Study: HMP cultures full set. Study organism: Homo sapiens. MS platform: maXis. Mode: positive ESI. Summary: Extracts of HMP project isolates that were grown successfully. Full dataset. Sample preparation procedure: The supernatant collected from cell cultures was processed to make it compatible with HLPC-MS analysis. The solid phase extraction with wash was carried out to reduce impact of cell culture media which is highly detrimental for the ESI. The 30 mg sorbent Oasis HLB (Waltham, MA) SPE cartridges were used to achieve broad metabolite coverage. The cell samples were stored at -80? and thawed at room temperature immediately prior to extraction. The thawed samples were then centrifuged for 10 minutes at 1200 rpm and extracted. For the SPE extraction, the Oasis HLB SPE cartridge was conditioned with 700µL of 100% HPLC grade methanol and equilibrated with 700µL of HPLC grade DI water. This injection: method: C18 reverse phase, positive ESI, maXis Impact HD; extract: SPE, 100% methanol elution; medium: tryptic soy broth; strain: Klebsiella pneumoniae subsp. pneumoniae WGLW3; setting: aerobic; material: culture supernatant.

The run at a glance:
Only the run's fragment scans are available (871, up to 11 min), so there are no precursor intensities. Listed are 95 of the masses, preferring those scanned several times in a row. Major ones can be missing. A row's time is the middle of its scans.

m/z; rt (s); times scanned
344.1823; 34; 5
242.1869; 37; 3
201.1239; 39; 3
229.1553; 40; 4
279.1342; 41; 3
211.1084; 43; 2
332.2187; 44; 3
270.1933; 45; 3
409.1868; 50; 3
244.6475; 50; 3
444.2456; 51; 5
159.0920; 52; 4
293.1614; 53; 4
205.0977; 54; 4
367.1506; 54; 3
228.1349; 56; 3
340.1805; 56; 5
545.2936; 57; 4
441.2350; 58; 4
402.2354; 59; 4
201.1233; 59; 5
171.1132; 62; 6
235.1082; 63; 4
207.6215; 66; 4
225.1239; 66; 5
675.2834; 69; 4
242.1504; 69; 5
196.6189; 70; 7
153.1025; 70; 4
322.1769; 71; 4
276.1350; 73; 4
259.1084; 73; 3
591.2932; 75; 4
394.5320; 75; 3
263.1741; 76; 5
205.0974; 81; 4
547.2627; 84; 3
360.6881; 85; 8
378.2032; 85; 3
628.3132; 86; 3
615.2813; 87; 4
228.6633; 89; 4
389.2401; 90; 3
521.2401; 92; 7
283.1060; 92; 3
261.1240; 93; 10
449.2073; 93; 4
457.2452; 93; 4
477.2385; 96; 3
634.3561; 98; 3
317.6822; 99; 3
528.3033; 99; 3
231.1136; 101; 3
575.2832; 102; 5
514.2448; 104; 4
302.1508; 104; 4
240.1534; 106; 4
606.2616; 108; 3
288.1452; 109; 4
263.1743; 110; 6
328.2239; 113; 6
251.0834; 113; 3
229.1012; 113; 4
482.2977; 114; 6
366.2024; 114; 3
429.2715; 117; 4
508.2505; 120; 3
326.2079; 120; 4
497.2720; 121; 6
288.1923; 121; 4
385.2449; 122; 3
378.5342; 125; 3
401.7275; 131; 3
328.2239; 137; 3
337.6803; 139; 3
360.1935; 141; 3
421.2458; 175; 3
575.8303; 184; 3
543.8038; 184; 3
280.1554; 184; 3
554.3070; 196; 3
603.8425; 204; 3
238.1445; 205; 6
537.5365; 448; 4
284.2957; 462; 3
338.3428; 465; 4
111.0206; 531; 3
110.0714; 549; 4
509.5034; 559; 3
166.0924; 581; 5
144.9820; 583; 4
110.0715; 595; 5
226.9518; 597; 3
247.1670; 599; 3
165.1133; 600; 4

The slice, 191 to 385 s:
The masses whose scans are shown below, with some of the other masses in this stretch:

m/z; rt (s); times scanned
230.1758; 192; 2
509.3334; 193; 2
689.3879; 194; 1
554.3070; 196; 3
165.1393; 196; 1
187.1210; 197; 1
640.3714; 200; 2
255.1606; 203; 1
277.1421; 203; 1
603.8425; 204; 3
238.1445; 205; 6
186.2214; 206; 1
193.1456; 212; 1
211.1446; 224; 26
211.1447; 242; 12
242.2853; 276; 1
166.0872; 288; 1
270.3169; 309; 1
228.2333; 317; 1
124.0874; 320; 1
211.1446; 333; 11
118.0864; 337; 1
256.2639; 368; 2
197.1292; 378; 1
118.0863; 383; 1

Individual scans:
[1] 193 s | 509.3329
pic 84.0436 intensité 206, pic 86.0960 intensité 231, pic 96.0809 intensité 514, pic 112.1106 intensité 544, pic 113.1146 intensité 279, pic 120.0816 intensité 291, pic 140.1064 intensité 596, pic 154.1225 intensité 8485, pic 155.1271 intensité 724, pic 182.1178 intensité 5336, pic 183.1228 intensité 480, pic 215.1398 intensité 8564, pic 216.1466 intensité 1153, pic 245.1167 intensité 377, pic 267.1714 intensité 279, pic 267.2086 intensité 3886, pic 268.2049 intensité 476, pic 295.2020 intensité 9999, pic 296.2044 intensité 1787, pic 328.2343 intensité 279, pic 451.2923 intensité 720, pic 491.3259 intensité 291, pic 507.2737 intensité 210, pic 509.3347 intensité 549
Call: Low-mass fragments fit 96.0809 C6H10N+. Candidate ion formulas, none certain: C26H45N4O6+ 0.29. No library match.

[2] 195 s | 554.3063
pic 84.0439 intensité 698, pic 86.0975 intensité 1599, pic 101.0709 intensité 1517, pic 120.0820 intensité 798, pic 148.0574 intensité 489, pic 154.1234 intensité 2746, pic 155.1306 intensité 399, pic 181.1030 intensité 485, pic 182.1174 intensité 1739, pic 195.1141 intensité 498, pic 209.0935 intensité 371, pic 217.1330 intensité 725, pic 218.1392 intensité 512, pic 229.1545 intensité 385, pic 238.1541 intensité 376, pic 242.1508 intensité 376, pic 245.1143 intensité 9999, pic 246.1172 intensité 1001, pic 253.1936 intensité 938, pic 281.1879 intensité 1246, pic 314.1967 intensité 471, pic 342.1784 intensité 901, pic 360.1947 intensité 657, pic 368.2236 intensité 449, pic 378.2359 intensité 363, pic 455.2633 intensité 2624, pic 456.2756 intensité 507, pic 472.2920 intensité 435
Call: Low-mass fragments fit 154.1234 C9H16NO+, 101.0709 C4H9N2O+, 86.0975 C5H12N+, 84.0439 C4H6NO+. No confident formula. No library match.

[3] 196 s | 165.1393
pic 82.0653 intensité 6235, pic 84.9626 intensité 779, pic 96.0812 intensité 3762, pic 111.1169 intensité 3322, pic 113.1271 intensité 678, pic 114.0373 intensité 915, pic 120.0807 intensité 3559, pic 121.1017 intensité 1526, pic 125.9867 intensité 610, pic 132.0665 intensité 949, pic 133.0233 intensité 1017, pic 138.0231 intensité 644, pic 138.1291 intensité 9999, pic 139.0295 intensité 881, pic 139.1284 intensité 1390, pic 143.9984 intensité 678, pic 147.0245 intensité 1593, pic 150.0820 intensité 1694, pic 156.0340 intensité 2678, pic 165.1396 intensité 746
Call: Likely formula C10H16N2 ([M+H]+, ion C10H17N2+). A better scan would help confirm this. (p = 0.83).
Fragment ions: 82.0653 C5H8N+; 96.0812 C6H10N+; 111.1169 C8H15+; 121.1017 C9H13+; 165.1396 C10H17N2+ precursor

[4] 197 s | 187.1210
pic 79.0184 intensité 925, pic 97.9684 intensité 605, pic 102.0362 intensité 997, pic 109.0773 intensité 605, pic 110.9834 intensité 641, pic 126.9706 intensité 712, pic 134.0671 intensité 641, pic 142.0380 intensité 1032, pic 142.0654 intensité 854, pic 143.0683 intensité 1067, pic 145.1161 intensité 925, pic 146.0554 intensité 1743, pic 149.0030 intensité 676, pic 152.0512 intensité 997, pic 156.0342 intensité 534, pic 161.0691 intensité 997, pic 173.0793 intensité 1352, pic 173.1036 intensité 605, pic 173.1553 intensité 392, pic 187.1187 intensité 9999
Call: Comes out with scan 3, and together they fit one molecule, C10H16N2, as [M+H]+ there and [M+Na]+ here. Without that clue: No confident formula. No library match.

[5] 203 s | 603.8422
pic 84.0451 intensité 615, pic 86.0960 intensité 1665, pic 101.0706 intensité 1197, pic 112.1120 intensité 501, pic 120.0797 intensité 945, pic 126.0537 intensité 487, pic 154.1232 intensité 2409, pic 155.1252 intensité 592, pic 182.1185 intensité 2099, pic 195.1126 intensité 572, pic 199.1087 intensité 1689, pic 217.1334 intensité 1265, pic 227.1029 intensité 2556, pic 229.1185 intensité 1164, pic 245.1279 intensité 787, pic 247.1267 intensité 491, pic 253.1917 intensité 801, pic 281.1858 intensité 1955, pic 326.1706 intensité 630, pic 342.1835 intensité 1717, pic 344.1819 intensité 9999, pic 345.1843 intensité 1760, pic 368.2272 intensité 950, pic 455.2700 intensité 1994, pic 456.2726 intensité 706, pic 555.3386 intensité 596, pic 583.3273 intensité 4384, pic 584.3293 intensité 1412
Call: Low-mass fragments fit 112.1120 C7H14N+, 101.0706 C4H9N2O+, 86.0960 C5H12N+, 84.0451 C4H6NO+. No confident formula. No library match.

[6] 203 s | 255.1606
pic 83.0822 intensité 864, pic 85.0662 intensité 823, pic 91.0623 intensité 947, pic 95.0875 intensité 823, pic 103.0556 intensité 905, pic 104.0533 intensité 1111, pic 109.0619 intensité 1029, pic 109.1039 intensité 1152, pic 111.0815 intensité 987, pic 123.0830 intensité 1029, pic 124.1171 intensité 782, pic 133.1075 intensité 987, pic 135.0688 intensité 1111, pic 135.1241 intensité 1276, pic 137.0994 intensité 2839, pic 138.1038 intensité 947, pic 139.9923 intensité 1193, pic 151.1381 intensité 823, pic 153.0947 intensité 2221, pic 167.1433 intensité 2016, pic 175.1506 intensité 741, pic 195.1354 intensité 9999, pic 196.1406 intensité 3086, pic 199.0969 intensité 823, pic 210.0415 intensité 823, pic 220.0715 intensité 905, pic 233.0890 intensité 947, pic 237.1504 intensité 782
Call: The ion is C14H23O4+. A better scan would help confirm this. Much of the strong signal is not assigned to this ion.

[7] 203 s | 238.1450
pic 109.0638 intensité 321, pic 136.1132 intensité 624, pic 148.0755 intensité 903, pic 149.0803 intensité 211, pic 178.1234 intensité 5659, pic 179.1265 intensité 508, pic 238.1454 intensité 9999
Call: Likely formula C13H19NO3 ([M+H]+, ion C13H20NO3+). (p = 0.84).
Fragment ions: 109.0638 C7H9O+; 136.1132 C9H14N+; 148.0755 C9H10NO+; 178.1234 C11H16NO+; 238.1454 C13H20NO3+ precursor

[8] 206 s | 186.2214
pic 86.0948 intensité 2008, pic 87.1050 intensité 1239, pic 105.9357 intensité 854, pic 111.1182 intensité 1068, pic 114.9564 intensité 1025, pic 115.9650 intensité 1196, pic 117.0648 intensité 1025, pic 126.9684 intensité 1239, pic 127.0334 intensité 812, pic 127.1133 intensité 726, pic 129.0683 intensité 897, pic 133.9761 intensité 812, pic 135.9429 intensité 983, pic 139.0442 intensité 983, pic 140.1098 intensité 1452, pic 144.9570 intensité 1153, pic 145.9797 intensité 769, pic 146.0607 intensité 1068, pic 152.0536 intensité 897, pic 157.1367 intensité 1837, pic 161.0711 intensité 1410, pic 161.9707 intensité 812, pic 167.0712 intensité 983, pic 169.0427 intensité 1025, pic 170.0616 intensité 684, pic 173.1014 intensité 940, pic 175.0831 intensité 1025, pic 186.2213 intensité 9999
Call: The ion is C12H28N+. Much of the strong signal is not assigned to this ion.

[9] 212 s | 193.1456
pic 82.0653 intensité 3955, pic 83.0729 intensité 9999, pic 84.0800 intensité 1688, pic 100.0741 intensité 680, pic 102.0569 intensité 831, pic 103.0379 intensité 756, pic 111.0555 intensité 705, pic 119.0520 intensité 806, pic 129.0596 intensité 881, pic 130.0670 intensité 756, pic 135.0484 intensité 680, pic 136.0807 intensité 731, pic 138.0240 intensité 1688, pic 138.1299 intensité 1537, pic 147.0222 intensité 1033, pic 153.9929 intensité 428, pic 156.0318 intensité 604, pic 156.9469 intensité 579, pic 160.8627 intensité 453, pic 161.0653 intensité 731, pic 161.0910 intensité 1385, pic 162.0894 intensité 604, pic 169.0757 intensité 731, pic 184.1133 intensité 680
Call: Likely formula C10H16N4 ([M+H]+, ion C10H17N4+). A better scan would help confirm this. (p = 0.71).
Fragment ions: 82.0653 C5H8N+; 84.0800 C5H10N+

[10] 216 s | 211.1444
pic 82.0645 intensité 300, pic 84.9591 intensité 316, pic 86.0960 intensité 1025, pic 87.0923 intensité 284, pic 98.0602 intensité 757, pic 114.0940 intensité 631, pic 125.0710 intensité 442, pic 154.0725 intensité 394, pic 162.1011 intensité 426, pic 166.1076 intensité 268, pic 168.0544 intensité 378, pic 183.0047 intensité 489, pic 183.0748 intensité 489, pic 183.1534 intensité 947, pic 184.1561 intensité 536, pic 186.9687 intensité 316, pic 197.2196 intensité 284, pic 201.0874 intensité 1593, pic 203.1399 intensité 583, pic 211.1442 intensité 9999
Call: Tentative composition C11H19N2O2+.

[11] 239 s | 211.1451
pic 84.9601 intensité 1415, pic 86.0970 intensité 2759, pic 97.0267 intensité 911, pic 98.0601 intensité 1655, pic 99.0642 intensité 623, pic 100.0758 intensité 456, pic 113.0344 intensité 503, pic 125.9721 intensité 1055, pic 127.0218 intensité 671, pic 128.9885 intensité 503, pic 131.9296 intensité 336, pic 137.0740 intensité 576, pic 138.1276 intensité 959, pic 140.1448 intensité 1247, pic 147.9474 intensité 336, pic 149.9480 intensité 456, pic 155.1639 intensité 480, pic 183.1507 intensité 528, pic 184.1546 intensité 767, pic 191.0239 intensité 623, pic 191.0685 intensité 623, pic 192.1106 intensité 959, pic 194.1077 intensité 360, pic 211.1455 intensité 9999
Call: The ion is C11H19N2O2+. A better scan would help confirm this.

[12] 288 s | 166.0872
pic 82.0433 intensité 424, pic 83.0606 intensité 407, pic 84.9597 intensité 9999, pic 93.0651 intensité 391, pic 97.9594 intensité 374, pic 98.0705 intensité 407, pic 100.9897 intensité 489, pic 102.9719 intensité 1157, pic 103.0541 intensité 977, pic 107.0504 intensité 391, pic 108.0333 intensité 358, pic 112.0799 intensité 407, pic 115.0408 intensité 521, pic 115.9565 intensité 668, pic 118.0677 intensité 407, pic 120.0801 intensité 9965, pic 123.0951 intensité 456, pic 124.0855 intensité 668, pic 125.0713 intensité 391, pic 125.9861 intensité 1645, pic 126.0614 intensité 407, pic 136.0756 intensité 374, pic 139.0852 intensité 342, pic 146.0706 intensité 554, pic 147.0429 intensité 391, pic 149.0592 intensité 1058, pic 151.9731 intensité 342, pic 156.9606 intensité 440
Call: Likely formula C9H11NO2 ([M+H]+, ion C9H12NO2+).

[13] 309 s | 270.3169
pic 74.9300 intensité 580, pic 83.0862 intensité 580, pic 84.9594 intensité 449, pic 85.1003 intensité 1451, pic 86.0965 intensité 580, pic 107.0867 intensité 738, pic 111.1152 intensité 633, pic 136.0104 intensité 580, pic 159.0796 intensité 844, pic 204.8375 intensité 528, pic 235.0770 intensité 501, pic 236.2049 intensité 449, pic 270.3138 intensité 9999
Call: The ion is C18H40N+. A better scan would help confirm this.

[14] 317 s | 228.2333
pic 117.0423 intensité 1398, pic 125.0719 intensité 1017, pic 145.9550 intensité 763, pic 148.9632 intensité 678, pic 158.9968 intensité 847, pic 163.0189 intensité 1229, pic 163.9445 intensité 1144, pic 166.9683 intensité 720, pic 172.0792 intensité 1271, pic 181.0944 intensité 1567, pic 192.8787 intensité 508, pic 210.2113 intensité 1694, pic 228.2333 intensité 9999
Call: Tentative composition C14H30NO+. A better scan would help confirm this.

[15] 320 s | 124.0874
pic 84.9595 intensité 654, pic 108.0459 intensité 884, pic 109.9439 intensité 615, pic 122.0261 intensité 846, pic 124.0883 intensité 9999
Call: Tentative composition C6H10N3+.

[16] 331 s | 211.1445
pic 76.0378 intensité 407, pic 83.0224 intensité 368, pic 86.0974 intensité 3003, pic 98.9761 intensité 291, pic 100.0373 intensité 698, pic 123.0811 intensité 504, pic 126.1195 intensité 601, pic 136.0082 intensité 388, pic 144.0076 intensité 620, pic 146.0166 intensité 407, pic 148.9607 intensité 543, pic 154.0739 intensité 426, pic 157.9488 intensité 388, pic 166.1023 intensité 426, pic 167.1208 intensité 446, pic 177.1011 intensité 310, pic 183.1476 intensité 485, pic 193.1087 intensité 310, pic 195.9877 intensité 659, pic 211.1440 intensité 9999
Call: Tentative composition C11H19N2O2+.

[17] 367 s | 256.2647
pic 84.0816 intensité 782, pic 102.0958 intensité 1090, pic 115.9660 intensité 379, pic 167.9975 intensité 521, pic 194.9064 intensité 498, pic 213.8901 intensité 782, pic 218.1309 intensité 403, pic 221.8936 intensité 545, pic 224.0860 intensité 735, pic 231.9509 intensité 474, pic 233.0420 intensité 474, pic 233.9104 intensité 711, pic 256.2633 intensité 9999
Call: The ion is C16H34NO+. A better scan would help confirm this.

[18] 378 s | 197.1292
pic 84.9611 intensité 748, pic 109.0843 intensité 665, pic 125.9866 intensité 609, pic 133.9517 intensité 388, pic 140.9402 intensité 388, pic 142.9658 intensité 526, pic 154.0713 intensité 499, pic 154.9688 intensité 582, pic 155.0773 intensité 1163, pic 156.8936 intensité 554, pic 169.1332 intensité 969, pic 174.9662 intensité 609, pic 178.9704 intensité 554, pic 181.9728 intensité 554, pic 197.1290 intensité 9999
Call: Tentative composition C10H17N2O2+. A better scan would help confirm this.

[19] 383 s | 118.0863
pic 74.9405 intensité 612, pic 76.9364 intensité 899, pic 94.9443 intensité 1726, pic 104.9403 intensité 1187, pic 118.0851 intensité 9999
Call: Tentative composition C5H12NO2+.

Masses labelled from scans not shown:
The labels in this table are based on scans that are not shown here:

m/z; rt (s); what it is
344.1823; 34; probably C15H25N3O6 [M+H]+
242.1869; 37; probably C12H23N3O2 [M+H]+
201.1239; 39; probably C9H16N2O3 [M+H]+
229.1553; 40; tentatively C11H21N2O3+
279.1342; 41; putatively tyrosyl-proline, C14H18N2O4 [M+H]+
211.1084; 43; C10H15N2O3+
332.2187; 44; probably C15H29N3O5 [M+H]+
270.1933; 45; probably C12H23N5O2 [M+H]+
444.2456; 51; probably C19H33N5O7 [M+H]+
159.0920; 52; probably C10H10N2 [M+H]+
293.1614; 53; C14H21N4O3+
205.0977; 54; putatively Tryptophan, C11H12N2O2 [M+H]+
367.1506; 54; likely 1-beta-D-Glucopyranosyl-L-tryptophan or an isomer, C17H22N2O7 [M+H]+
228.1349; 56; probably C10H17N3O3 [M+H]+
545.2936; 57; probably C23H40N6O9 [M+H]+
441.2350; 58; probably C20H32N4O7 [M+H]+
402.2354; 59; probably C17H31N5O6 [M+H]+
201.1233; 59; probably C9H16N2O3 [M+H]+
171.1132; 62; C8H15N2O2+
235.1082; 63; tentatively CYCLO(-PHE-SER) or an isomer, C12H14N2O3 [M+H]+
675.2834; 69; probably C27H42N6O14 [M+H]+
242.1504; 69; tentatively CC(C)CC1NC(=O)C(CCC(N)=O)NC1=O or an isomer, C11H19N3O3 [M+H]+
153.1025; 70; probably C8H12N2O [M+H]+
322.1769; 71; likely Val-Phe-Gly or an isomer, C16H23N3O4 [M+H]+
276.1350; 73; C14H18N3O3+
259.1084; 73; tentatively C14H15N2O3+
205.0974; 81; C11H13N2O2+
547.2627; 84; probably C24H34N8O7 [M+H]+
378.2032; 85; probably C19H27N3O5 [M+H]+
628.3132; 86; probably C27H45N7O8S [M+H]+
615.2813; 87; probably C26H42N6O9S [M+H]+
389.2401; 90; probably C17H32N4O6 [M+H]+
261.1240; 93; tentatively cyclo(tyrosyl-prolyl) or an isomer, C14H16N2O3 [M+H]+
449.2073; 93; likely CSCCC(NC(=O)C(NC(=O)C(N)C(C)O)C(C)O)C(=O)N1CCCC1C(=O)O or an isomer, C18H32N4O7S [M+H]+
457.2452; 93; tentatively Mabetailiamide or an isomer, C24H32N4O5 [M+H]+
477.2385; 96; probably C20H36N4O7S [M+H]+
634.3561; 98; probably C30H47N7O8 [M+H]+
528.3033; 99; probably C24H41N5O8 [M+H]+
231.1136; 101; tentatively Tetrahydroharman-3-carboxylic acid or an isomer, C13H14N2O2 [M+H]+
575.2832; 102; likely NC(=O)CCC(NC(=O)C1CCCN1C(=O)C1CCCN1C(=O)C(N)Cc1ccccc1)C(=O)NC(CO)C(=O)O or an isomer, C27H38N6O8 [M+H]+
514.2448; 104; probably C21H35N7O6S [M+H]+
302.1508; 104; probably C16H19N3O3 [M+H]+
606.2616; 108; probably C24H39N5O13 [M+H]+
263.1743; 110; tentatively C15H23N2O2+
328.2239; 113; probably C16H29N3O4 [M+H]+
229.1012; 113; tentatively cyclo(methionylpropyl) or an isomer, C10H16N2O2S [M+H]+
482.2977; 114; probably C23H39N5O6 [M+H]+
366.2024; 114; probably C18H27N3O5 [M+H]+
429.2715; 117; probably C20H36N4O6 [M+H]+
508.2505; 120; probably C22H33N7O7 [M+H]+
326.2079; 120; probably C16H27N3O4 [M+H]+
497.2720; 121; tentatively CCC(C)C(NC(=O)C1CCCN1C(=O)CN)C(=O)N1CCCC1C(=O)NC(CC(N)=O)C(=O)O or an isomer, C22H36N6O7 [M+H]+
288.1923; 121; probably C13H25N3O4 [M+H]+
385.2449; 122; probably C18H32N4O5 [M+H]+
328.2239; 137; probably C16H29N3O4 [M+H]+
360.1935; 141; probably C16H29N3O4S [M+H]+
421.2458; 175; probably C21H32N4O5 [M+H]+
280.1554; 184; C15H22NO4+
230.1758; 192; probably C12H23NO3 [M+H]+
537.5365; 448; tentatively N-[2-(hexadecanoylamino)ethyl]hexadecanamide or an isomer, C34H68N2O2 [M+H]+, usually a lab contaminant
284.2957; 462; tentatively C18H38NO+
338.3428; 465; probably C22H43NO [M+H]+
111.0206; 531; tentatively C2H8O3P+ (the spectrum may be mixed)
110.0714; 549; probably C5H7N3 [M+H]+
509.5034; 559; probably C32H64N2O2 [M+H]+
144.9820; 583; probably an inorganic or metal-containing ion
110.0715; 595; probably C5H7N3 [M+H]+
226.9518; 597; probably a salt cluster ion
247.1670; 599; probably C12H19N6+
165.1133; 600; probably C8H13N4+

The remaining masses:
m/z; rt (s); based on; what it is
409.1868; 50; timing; probably [2M+H]+ of the molecule that gives 205.0977 (putatively Tryptophan)
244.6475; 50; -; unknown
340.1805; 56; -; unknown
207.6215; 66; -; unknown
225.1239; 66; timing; probably [M+H-NH3]+ of the molecule that gives 242.1504 (tentatively CC(C)CC1NC(=O)C(CCC(N)=O)NC1=O or an isomer)
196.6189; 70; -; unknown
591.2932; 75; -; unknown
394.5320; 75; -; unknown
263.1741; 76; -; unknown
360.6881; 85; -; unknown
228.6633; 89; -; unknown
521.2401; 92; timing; probably [2M+H]+ of the molecule that gives 261.1240 (tentatively cyclo(tyrosyl-prolyl) or an isomer)
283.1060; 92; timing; probably [M+Na]+ of the molecule that gives 261.1240 (tentatively cyclo(tyrosyl-prolyl) or an isomer)
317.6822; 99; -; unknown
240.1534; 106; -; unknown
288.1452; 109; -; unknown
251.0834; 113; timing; probably [M+Na]+ of the molecule that gives 229.1012 (tentatively cyclo(methionylpropyl) or an isomer)
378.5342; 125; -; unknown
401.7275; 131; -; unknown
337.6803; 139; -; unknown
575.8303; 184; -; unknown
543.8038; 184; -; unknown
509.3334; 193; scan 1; unknown
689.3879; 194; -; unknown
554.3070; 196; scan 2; unknown
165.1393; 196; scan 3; probably C10H16N2 [M+H]+
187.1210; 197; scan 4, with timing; probably [M+Na]+ of the molecule that gives 165.1393 (C10H16N2)
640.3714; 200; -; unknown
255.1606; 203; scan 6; probably C14H23O4+ (the spectrum may be mixed)
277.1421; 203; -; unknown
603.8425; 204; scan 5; unknown
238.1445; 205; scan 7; probably C13H19NO3 [M+H]+
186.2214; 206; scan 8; probably C12H28N+ (the spectrum may be mixed)
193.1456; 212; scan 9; probably C10H16N4 [M+H]+
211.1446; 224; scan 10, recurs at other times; tentatively C11H19N2O2+ (perhaps background, or a peak's tail)
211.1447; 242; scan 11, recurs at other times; probably C11H19N2O2+ (perhaps background, or a peak's tail)
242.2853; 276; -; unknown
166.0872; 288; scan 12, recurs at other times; probably C9H11NO2 [M+H]+ (perhaps background, or a peak's tail)
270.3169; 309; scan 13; probably C18H40N+
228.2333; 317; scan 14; tentatively C14H30NO+
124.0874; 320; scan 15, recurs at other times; tentatively C6H10N3+ (perhaps background, or a peak's tail)
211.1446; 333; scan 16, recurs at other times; tentatively C11H19N2O2+ (perhaps background, or a peak's tail)
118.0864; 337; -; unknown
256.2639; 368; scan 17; probably C16H34NO+
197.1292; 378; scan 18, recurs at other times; tentatively C10H17N2O2+ (perhaps background, or a peak's tail)
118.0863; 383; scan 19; tentatively C5H12NO2+
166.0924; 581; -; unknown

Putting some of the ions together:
- At 54 s, 2 masses probably come from one molecule, putatively Tryptophan (C11H12N2O2): 205.0977 [M+H]+ and 409.1868 [2M+H]+.
- At 69 s, 2 masses probably come from one molecule, tentatively CC(C)CC1NC(=O)C(CCC(N)=O)NC1=O or an isomer (C11H19N3O3): 242.1504 [M+H]+ and 225.1239 [M+H-NH3]+.
- At 93 s, 3 masses probably come from one molecule, tentatively cyclo(tyrosyl-prolyl) or an isomer (C14H16N2O3): 261.1240 [M+H]+, 283.1060 [M+Na]+ and 521.2401 [2M+H]+.
- At 113 s, 2 masses probably come from one molecule, tentatively cyclo(methionylpropyl) or an isomer (C10H16N2O2S): 229.1012 [M+H]+ and 251.0834 [M+Na]+.
- At 196 s, 2 masses probably come from one molecule, C10H16N2: 165.1393 [M+H]+ and 187.1210 [M+Na]+.